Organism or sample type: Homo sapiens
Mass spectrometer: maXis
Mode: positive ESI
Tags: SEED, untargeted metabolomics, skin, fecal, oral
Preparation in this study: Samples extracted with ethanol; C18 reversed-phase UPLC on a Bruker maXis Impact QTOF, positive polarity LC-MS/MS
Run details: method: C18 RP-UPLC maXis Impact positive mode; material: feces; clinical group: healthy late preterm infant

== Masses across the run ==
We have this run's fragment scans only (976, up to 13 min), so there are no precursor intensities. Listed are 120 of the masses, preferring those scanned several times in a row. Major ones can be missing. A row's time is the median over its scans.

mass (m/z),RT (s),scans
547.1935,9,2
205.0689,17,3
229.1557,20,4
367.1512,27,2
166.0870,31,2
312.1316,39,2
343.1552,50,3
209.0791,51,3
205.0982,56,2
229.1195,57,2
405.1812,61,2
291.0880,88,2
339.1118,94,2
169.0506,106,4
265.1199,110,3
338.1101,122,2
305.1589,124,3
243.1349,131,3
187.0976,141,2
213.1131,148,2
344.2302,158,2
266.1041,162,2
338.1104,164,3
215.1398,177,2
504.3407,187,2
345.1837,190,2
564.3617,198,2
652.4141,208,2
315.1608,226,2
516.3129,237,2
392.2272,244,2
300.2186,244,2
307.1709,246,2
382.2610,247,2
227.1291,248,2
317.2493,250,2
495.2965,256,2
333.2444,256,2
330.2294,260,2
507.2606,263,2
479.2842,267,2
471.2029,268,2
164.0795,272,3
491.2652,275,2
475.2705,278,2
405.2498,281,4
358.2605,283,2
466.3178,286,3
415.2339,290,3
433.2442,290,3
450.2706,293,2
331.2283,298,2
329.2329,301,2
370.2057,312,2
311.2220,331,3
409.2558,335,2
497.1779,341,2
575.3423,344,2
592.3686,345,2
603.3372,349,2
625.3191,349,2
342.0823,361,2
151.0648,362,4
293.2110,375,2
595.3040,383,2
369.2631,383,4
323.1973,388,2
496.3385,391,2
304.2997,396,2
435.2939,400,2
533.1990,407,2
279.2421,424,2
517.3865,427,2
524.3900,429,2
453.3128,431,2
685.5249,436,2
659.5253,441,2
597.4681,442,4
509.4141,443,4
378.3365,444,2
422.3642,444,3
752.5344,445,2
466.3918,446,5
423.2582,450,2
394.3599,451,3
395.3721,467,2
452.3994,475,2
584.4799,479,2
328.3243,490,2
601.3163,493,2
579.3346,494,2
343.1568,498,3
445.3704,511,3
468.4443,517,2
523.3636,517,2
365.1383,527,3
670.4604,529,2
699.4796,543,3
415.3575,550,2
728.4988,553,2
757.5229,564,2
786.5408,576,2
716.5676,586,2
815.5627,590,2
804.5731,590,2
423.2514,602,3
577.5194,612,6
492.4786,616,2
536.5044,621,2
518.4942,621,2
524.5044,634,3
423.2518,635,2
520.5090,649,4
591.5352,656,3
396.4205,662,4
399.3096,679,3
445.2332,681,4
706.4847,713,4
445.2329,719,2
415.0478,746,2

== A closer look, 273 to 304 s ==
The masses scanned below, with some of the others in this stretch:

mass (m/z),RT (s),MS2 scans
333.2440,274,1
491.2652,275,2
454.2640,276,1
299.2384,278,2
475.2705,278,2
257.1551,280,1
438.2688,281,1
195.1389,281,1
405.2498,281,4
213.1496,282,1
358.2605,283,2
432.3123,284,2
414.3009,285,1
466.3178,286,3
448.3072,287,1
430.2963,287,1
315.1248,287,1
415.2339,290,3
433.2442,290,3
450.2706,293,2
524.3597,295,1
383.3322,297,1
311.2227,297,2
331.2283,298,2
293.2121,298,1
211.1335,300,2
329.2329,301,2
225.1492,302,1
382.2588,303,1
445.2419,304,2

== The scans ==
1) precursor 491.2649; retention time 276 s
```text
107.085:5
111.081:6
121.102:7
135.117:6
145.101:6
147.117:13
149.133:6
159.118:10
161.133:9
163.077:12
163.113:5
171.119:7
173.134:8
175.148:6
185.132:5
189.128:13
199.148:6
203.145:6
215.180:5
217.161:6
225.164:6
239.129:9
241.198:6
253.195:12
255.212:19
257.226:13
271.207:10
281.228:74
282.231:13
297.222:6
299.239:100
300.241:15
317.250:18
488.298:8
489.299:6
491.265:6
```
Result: The ion is C27H39O8+. This scan alone may not settle the call.
Peak formulas, by exact mass: 107.085 C8H11+; 111.081 C7H11O+; 121.102 C9H13+; 135.117 C10H15+; 145.101 C11H13+; 147.117 C11H15+; 149.133 C11H17+; 159.118 C12H15+; 161.133 C12H17+; 163.077 C10H11O2+; 163.113 C11H15O+; 171.119 C13H15+; 173.134 C13H17+; 175.148 C13H19+; 185.132 C14H17+; 189.128 C13H17O+; 199.148 C15H19+; 203.145 C14H19O+; 215.180 C16H23+; 217.161 C15H21O+; 225.164 C17H21+; 239.129 C13H19O4+; 241.198 C18H25+; 253.195 C19H25+; 255.212 C19H27+; 257.226 C19H29+; 271.207 C19H27O+; 281.228 C21H29+; 297.222 C21H29O+ (C6H10O7 lost); 299.239 C21H31O+ (C6H8O7 lost); 317.250 C21H33O2+ (C6H6O6 lost); 491.265 precursor

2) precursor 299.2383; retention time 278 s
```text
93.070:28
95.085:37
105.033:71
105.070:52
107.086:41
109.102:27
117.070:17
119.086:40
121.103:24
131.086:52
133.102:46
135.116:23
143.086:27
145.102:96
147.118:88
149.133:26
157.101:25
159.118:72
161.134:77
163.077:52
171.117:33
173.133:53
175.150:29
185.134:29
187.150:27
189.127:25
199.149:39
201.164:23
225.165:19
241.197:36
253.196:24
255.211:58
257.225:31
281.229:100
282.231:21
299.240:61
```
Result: The ion is C21H31O+. Likely class: Steroids and steroid derivatives.
Peak formulas, by exact mass: 93.070 C7H9+; 95.085 C7H11+; 105.033 C7H5O+ (C14H26 lost); 105.070 C8H9+ (C13H22O lost); 107.086 C8H11+ (C13H20O lost); 109.102 C8H13+ (C13H18O lost); 117.070 C9H9+ (C12H22O lost); 119.086 C9H11+ (C12H20O lost); 121.103 C9H13+ (C12H18O lost); 131.086 C10H11+ (C11H20O lost); 133.102 C10H13+ (C11H18O lost); 135.116 C10H15+ (C11H16O lost); 143.086 C11H11+ (C10H20O lost); 145.102 C11H13+ (C10H18O lost); 147.118 C11H15+ (C10H16O lost); 149.133 C11H17+ (C10H14O lost); 157.101 C12H13+ (C9H18O lost); 159.118 C12H15+ (C9H16O lost); 161.134 C12H17+ (C9H14O lost); 171.117 C13H15+ (C8H16O lost); 173.133 C13H17+ (C8H14O lost); 175.150 C13H19+ (C8H12O lost); 185.134 C14H17+ (C7H14O lost); 187.150 C14H19+ (C7H12O lost); 189.127 C13H17O+ (C8H14 lost); 199.149 C15H19+ (C6H12O lost); 201.164 C15H21+ (C6H10O lost); 225.165 C17H21+ (C4H10O lost); 241.197 C18H25+ (C3H6O lost); 253.196 C19H25+ (C2H6O lost); 255.211 C19H27+ (C2H4O lost); 257.225 C19H29+ (C2H2O lost); 281.229 C21H29+ (H2O lost); 299.240 precursor

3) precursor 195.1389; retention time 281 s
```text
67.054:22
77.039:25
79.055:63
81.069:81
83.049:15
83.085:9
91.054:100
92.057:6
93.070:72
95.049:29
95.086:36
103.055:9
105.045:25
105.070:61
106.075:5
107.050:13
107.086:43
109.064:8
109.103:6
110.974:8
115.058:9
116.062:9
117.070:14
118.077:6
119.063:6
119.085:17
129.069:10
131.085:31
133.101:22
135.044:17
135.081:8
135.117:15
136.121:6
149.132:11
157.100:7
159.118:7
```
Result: The ion is C12H19O2+.
Peak formulas, by exact mass: 67.054 C5H7+ (C7H12O2 lost); 77.039 C6H5+ (C6H14O2 lost); 79.055 C6H7+ (C6H12O2 lost); 81.069 C6H9+ (C6H10O2 lost); 83.049 C5H7O+ (C7H12O lost); 83.085 C6H11+ (C6H8O2 lost); 91.054 C7H7+ (C5H12O2 lost); 93.070 C7H9+ (C5H10O2 lost); 95.049 C6H7O+ (C6H12O lost); 95.086 C7H11+ (C5H8O2 lost); 103.055 C8H7+; 105.070 C8H9+ (C4H10O2 lost); 107.050 C7H7O+ (C5H12O lost); 107.086 C8H11+ (C4H8O2 lost); 109.064 C7H9O+ (C5H10O lost); 117.070 C9H9+; 119.085 C9H11+ (C3H8O2 lost); 129.069 C10H9+; 131.085 C10H11+; 133.101 C10H13+ (C2H6O2 lost); 135.081 C9H11O+ (C3H8O lost); 135.117 C10H15+ (C2H4O2 lost); 149.132 C11H17+ (CH2O2 lost); 159.118 C12H15+ (2 H2O lost)

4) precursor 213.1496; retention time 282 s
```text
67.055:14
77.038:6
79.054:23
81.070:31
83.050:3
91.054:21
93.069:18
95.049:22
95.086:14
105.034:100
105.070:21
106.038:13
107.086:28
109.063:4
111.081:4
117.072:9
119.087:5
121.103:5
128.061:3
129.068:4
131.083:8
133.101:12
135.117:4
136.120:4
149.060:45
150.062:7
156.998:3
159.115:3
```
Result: The ion is C12H21O3+.
Peak formulas, by exact mass: 67.055 C5H7+ (C7H14O3 lost); 77.038 C6H5+; 79.054 C6H7+ (C6H14O3 lost); 81.070 C6H9+ (C6H12O3 lost); 91.054 C7H7+; 93.069 C7H9+ (C5H12O3 lost); 95.049 C6H7O+ (C6H14O2 lost); 95.086 C7H11+ (C5H10O3 lost); 105.034 C7H5O+; 105.070 C8H9+; 107.086 C8H11+ (C4H10O3 lost); 111.081 C7H11O+ (C5H10O2 lost); 117.072 C9H9+; 119.087 C9H11+; 121.103 C9H13+ (C3H8O3 lost); 133.101 C10H13+; 135.117 C10H15+ (C2H6O3 lost)

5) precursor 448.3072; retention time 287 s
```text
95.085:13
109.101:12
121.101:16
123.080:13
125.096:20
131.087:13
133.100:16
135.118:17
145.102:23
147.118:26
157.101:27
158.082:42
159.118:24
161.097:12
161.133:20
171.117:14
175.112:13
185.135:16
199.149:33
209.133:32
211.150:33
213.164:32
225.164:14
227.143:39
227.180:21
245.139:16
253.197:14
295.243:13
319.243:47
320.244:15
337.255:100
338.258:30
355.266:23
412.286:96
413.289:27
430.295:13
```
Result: The ion is C26H42NO5+.
Peak formulas, by exact mass: 95.085 C7H11+; 109.101 C8H13+; 121.101 C9H13+; 123.080 C8H11O+; 125.096 C8H13O+; 131.087 C10H11+; 135.118 C10H15+; 145.102 C11H13+; 147.118 C11H15+; 157.101 C12H13+; 158.082 C7H12NO3+; 159.118 C12H15+; 161.097 C11H13O+; 161.133 C12H17+; 171.117 C13H15+; 175.112 C12H15O+; 185.135 C14H17+; 199.149 C15H19+; 209.133 C16H17+; 211.150 C16H19+; 213.164 C16H21+; 225.164 C17H21+; 227.143 C16H19O+; 227.180 C17H23+; 245.139 C12H21O5+; 253.197 C19H25+ (C7H17NO5 lost); 295.243 C22H31+ (C4H11NO5 lost); 319.243 C24H31+; 337.255 C24H33O+; 355.266 C24H35O2+ (C2H7NO3 lost); 412.286 C26H38NO3+ (2 H2O lost); 430.295 C26H40NO4+ (H2O lost)

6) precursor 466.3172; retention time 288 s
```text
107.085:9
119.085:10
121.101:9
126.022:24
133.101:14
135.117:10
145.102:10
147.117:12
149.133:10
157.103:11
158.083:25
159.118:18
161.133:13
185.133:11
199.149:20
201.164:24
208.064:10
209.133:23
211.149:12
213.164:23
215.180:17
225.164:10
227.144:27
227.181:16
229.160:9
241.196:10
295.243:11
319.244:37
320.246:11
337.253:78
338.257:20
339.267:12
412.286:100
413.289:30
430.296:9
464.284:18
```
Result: [M+H]+ of C26H43NO6. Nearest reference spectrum glycocholic acid, CC(CCC(=O)NCC(=O)O)C1CCC2C3C(O)CC4CC(O)CCC4(C)C3CC(O)C12C; the fit is partial, so an isomer is as likely. The isomer glycohyocholic acid (CC(CCC(=O)NCC(=O)O)C1CCC2C3C(O)C(O)C4CC(O)CCC4(C)C3CCC12C) fits about as well.
Peak formulas, by exact mass: 107.085 C8H11+; 119.085 C9H11+; 121.101 C9H13+; 133.101 C10H13+; 135.117 C10H15+; 145.102 C11H13+; 147.117 C11H15+; 157.103 C12H13+; 158.083 C7H12NO3+; 159.118 C12H15+; 161.133 C12H17+; 185.133 C14H17+; 199.149 C15H19+; 201.164 C15H21+; 209.133 C16H17+; 211.149 C16H19+; 213.164 C16H21+; 225.164 C17H21+; 227.144 C16H19O+; 227.181 C17H23+; 229.160 C16H21O+; 241.196 C18H25+; 319.244 C24H31+; 337.253 C24H33O+; 412.286 C26H38NO3+ (3 H2O lost)

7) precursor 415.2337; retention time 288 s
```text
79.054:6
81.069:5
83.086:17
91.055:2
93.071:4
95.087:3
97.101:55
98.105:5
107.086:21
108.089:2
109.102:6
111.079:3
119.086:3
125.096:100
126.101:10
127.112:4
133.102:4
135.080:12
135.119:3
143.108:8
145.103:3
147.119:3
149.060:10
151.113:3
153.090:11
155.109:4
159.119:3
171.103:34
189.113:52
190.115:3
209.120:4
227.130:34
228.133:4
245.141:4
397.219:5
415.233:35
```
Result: The ion is C21H35O8+.
Peak formulas, by exact mass: 79.054 C6H7+; 81.069 C6H9+; 83.086 C6H11+; 97.101 C7H13+; 107.086 C8H11+; 109.102 C8H13+; 125.096 C8H13O+; 133.102 C10H13+; 135.080 C9H11O+; 143.108 C8H15O2+; 149.060 C9H9O2+; 153.090 C9H13O2+; 171.103 C9H15O3+; 189.113 C9H17O4+; 227.130 C12H19O4+ (C9H16O4 lost); 245.141 C12H21O5+ (C9H14O3 lost); 415.233 precursor

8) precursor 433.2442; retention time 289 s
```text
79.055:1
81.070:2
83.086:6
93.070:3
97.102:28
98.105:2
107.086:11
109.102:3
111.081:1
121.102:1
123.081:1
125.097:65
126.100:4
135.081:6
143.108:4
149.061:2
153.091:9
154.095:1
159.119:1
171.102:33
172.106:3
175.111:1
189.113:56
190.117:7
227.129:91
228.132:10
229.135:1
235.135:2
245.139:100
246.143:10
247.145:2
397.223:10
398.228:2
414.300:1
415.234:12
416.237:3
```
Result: Ion formula probably C21H37O9+.
Peak formulas, by exact mass: 83.086 C6H11+; 97.102 C7H13+; 107.086 C8H11+; 125.097 C8H13O+; 135.081 C9H11O+; 143.108 C8H15O2+; 153.091 C9H13O2+; 171.102 C9H15O3+; 189.113 C9H17O4+; 227.129 C12H19O4+; 245.139 C12H21O5+ (C9H16O4 lost); 397.223 C21H33O7+ (2 H2O lost); 415.234 C21H35O8+ (H2O lost)

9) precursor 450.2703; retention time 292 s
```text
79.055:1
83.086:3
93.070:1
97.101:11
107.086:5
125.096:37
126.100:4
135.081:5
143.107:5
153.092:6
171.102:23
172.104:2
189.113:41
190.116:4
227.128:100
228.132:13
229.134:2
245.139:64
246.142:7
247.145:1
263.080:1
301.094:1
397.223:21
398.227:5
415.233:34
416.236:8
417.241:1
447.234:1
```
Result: Ion formula probably C21H40NO9+.
Peak formulas, by exact mass: 97.101 C7H13+; 107.086 C8H11+; 125.096 C8H13O+; 135.081 C9H11O+; 143.107 C8H15O2+; 153.092 C9H13O2+; 171.102 C9H15O3+; 189.113 C9H17O4+; 227.128 C12H19O4+; 245.139 C12H21O5+; 397.223 C21H33O7+ (2 H2O + NH3 lost); 415.233 C21H35O8+ (H2O + NH3 lost)

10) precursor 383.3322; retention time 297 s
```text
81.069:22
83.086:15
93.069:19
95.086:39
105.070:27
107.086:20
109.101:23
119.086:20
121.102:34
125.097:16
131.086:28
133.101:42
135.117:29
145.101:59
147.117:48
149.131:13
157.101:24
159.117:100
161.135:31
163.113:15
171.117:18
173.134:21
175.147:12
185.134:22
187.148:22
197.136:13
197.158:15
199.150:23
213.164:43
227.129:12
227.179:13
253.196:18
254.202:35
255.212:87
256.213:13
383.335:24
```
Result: The ion is C27H43O+.
Peak formulas, by exact mass: 81.069 C6H9+; 83.086 C6H11+; 93.069 C7H9+; 95.086 C7H11+; 105.070 C8H9+; 107.086 C8H11+; 109.101 C8H13+; 119.086 C9H11+; 121.102 C9H13+; 125.097 C8H13O+; 131.086 C10H11+; 133.101 C10H13+; 135.117 C10H15+; 145.101 C11H13+; 147.117 C11H15+; 149.131 C11H17+; 157.101 C12H13+; 159.117 C12H15+; 163.113 C11H15O+; 171.117 C13H15+; 173.134 C13H17+; 175.147 C13H19+; 185.134 C14H17+ (C13H26O lost); 187.148 C14H19+ (C13H24O lost); 199.150 C15H19+ (C12H24O lost); 213.164 C16H21+ (C11H22O lost); 227.179 C17H23+ (C10H20O lost); 253.196 C19H25+ (C8H18O lost); 255.212 C19H27+ (C8H16O lost); 383.335 precursor

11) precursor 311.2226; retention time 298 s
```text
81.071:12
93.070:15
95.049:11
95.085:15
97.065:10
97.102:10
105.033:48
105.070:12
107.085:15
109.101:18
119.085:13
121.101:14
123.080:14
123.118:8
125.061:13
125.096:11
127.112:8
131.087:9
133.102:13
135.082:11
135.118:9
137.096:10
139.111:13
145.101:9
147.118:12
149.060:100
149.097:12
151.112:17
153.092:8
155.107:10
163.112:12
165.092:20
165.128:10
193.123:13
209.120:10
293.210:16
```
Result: The ion is C18H31O4+. This scan alone may not settle the call.
Peak formulas, by exact mass: 81.071 C6H9+; 93.070 C7H9+; 95.049 C6H7O+; 95.085 C7H11+; 97.065 C6H9O+; 97.102 C7H13+; 105.033 C7H5O+; 105.070 C8H9+; 107.085 C8H11+; 109.101 C8H13+; 119.085 C9H11+ (C9H20O4 lost); 121.101 C9H13+ (C9H18O4 lost); 123.080 C8H11O+ (C10H20O3 lost); 123.118 C9H15+ (C9H16O4 lost); 125.061 C7H9O2+ (C11H22O2 lost); 125.096 C8H13O+ (C10H18O3 lost); 127.112 C8H15O+ (C10H16O3 lost); 131.087 C10H11+; 133.102 C10H13+ (C8H18O4 lost); 135.082 C9H11O+ (C9H20O3 lost); 135.118 C10H15+ (C8H16O4 lost); 137.096 C9H13O+ (C9H18O3 lost); 139.111 C9H15O+ (C9H16O3 lost); 145.101 C11H13+; 147.118 C11H15+ (C7H16O4 lost); 149.060 C9H9O2+; 149.097 C10H13O+ (C8H18O3 lost); 151.112 C10H15O+ (C8H16O3 lost); 153.092 C9H13O2+ (C9H18O2 lost); 155.107 C9H15O2+ (C9H16O2 lost); 163.112 C11H15O+ (C7H16O3 lost); 165.092 C10H13O2+ (C8H18O2 lost); 165.128 C11H17O+ (C7H14O3 lost); 193.123 C12H17O2+ (C6H14O2 lost); 293.210 C18H29O3+ (H2O lost)

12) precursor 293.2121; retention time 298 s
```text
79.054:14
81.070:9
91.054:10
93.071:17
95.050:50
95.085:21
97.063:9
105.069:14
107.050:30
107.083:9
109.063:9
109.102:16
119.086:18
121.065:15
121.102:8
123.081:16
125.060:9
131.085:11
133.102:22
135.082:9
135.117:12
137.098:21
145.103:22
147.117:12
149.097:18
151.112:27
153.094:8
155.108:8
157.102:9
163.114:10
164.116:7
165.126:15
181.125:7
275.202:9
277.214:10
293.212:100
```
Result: The ion is C18H29O3+.
Peak formulas, by exact mass: 79.054 C6H7+; 81.070 C6H9+; 91.054 C7H7+; 93.071 C7H9+; 95.050 C6H7O+ (C12H22O2 lost); 95.085 C7H11+ (C11H18O3 lost); 105.069 C8H9+ (C10H20O3 lost); 107.050 C7H7O+ (C11H22O2 lost); 109.102 C8H13+ (C10H16O3 lost); 119.086 C9H11+ (C9H18O3 lost); 121.065 C8H9O+ (C10H20O2 lost); 121.102 C9H13+ (C9H16O3 lost); 123.081 C8H11O+ (C10H18O2 lost); 125.060 C7H9O2+ (C11H20O lost); 131.085 C10H11+ (C8H18O3 lost); 133.102 C10H13+ (C8H16O3 lost); 135.082 C9H11O+ (C9H18O2 lost); 135.117 C10H15+ (C8H14O3 lost); 145.103 C11H13+ (C7H16O3 lost); 147.117 C11H15+ (C7H14O3 lost); 149.097 C10H13O+ (C8H16O2 lost); 151.112 C10H15O+ (C8H14O2 lost); 155.108 C9H15O2+ (C9H14O lost); 157.102 C12H13+; 275.202 C18H27O2+ (H2O lost); 293.212 precursor

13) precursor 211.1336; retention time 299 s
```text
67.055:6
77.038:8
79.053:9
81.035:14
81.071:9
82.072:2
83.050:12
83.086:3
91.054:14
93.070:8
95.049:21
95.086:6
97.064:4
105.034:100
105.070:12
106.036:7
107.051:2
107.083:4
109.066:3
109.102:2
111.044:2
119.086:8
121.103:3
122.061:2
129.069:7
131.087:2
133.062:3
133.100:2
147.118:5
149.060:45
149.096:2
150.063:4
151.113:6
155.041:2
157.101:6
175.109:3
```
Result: Likely formula C12H18O3 ([M+H]+, ion C12H19O3+).
Peak formulas, by exact mass: 67.055 C5H7+ (C7H12O3 lost); 77.038 C6H5+ (C6H14O3 lost); 79.053 C6H7+ (C6H12O3 lost); 81.035 C5H5O+ (C7H14O2 lost); 81.071 C6H9+ (C6H10O3 lost); 83.050 C5H7O+ (C7H12O2 lost); 91.054 C7H7+ (C5H12O3 lost); 93.070 C7H9+ (C5H10O3 lost); 95.049 C6H7O+ (C6H12O2 lost); 95.086 C7H11+ (C5H8O3 lost); 97.064 C6H9O+ (C6H10O2 lost); 105.034 C7H5O+; 105.070 C8H9+ (C4H10O3 lost); 119.086 C9H11+ (C3H8O3 lost); 129.069 C10H9+; 147.118 C11H15+ (CH2O2 + H2O lost); 149.060 C9H9O2+; 151.113 C10H15O+ (C2H4O2 lost); 157.101 C12H13+ (3 H2O lost)

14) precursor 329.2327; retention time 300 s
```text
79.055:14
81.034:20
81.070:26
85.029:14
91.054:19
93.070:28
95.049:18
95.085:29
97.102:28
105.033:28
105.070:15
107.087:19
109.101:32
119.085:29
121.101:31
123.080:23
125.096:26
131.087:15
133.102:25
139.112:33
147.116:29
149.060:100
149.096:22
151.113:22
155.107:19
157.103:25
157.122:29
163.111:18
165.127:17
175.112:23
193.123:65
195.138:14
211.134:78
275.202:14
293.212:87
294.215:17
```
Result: Tentatively the lipid FA 18:2;O3 (C18H32O5, [M+H]+).
Peak formulas, by exact mass: 79.055 C6H7+; 81.034 C5H5O+; 81.070 C6H9+; 85.029 C4H5O2+; 91.054 C7H7+; 93.070 C7H9+; 95.049 C6H7O+; 95.085 C7H11+; 97.102 C7H13+; 105.033 C7H5O+; 105.070 C8H9+; 107.087 C8H11+; 109.101 C8H13+; 119.085 C9H11+; 121.101 C9H13+; 123.080 C8H11O+; 125.096 C8H13O+; 131.087 C10H11+; 133.102 C10H13+; 139.112 C9H15O+ (C9H18O4 lost); 147.116 C11H15+; 149.060 C9H9O2+; 149.096 C10H13O+; 151.113 C10H15O+ (C8H18O4 lost); 155.107 C9H15O2+ (C9H18O3 lost); 157.122 C9H17O2+ (C9H16O3 lost); 163.111 C11H15O+; 165.127 C11H17O+ (C7H16O4 lost); 175.112 C12H15O+; 195.138 C12H19O2+ (C6H14O3 lost); 211.134 C12H19O3+ (C6H14O2 lost); 275.202 C18H27O2+ (3 H2O lost); 293.212 C18H29O3+ (2 H2O lost)

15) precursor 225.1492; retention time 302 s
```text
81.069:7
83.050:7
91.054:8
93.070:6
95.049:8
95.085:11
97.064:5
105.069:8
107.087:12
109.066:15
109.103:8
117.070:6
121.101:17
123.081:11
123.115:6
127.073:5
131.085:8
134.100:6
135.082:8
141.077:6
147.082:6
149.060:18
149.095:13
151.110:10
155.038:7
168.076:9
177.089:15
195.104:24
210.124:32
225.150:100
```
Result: Ion formula probably C13H21O3+.
Ranked candidates for C13H20O3 [M+H]+: Methyl jasmonate, CCC=CCC1C(=O)CCC1CC(=O)OC (0.25); not listed (0.75)
Peak formulas, by exact mass: 81.069 C6H9+ (C7H12O3 lost); 83.050 C5H7O+ (C8H14O2 lost); 91.054 C7H7+ (C6H14O3 lost); 93.070 C7H9+ (C6H12O3 lost); 95.049 C6H7O+ (C7H14O2 lost); 95.085 C7H11+ (C6H10O3 lost); 97.064 C6H9O+ (C7H12O2 lost); 105.069 C8H9+ (C5H12O3 lost); 107.087 C8H11+ (C5H10O3 lost); 109.066 C7H9O+ (C6H12O2 lost); 109.103 C8H13+ (C5H8O3 lost); 117.070 C9H9+; 121.101 C9H13+ (C4H8O3 lost); 123.081 C8H11O+ (C5H10O2 lost); 131.085 C10H11+; 135.082 C9H11O+ (C4H10O2 lost); 147.082 C10H11O+; 149.095 C10H13O+ (C3H8O2 lost); 195.104 C11H15O3+ (C2H6 lost); 225.150 precursor

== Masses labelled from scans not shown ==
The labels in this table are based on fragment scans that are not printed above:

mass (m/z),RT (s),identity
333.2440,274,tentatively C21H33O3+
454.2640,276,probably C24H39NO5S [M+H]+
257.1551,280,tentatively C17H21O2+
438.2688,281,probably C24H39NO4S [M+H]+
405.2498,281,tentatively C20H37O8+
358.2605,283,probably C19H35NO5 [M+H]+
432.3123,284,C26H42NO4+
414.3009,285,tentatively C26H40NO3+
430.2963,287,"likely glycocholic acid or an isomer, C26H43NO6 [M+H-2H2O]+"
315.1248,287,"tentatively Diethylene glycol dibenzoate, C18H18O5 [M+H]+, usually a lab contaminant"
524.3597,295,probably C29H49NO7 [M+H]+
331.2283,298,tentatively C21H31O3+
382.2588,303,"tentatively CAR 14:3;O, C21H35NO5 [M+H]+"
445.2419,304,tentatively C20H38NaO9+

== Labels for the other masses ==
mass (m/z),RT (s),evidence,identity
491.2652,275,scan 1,probably C27H39O8+
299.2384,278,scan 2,C21H31O+
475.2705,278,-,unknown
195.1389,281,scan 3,C12H19O2+
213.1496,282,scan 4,C12H21O3+
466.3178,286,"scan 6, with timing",probably [M+H]+ of the molecule that gives 430.2963 (likely glycocholic acid or an isomer)
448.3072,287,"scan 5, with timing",probably [M+H-H2O]+ of the molecule that gives 430.2963 (likely glycocholic acid or an isomer)
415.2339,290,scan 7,C21H35O8+
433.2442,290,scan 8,tentatively C21H37O9+
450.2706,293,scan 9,tentatively C21H40NO9+
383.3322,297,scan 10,C27H43O+
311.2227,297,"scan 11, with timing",probably [M+H-H2O]+ of the molecule that gives 329.2329 (tentatively FA 18:2;O3)
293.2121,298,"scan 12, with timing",probably [M+H-2H2O]+ of the molecule that gives 329.2329 (tentatively FA 18:2;O3)
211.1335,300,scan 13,probably C12H18O3 [M+H]+
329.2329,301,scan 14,"tentatively FA 18:2;O3, C18H32O5 [M+H]+"
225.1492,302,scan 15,tentatively C13H21O3+

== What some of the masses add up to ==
- At 287 s, 3 masses probably come from one molecule, likely glycocholic acid or an isomer (C26H43NO6): 430.2963 [M+H-2H2O]+, 466.3178 [M+H]+ and 448.3072 [M+H-H2O]+.
- At 301 s, 3 masses probably come from one molecule, tentatively FA 18:2;O3 (C18H32O5): 329.2329 [M+H]+, 311.2227 [M+H-H2O]+ and 293.2121 [M+H-2H2O]+.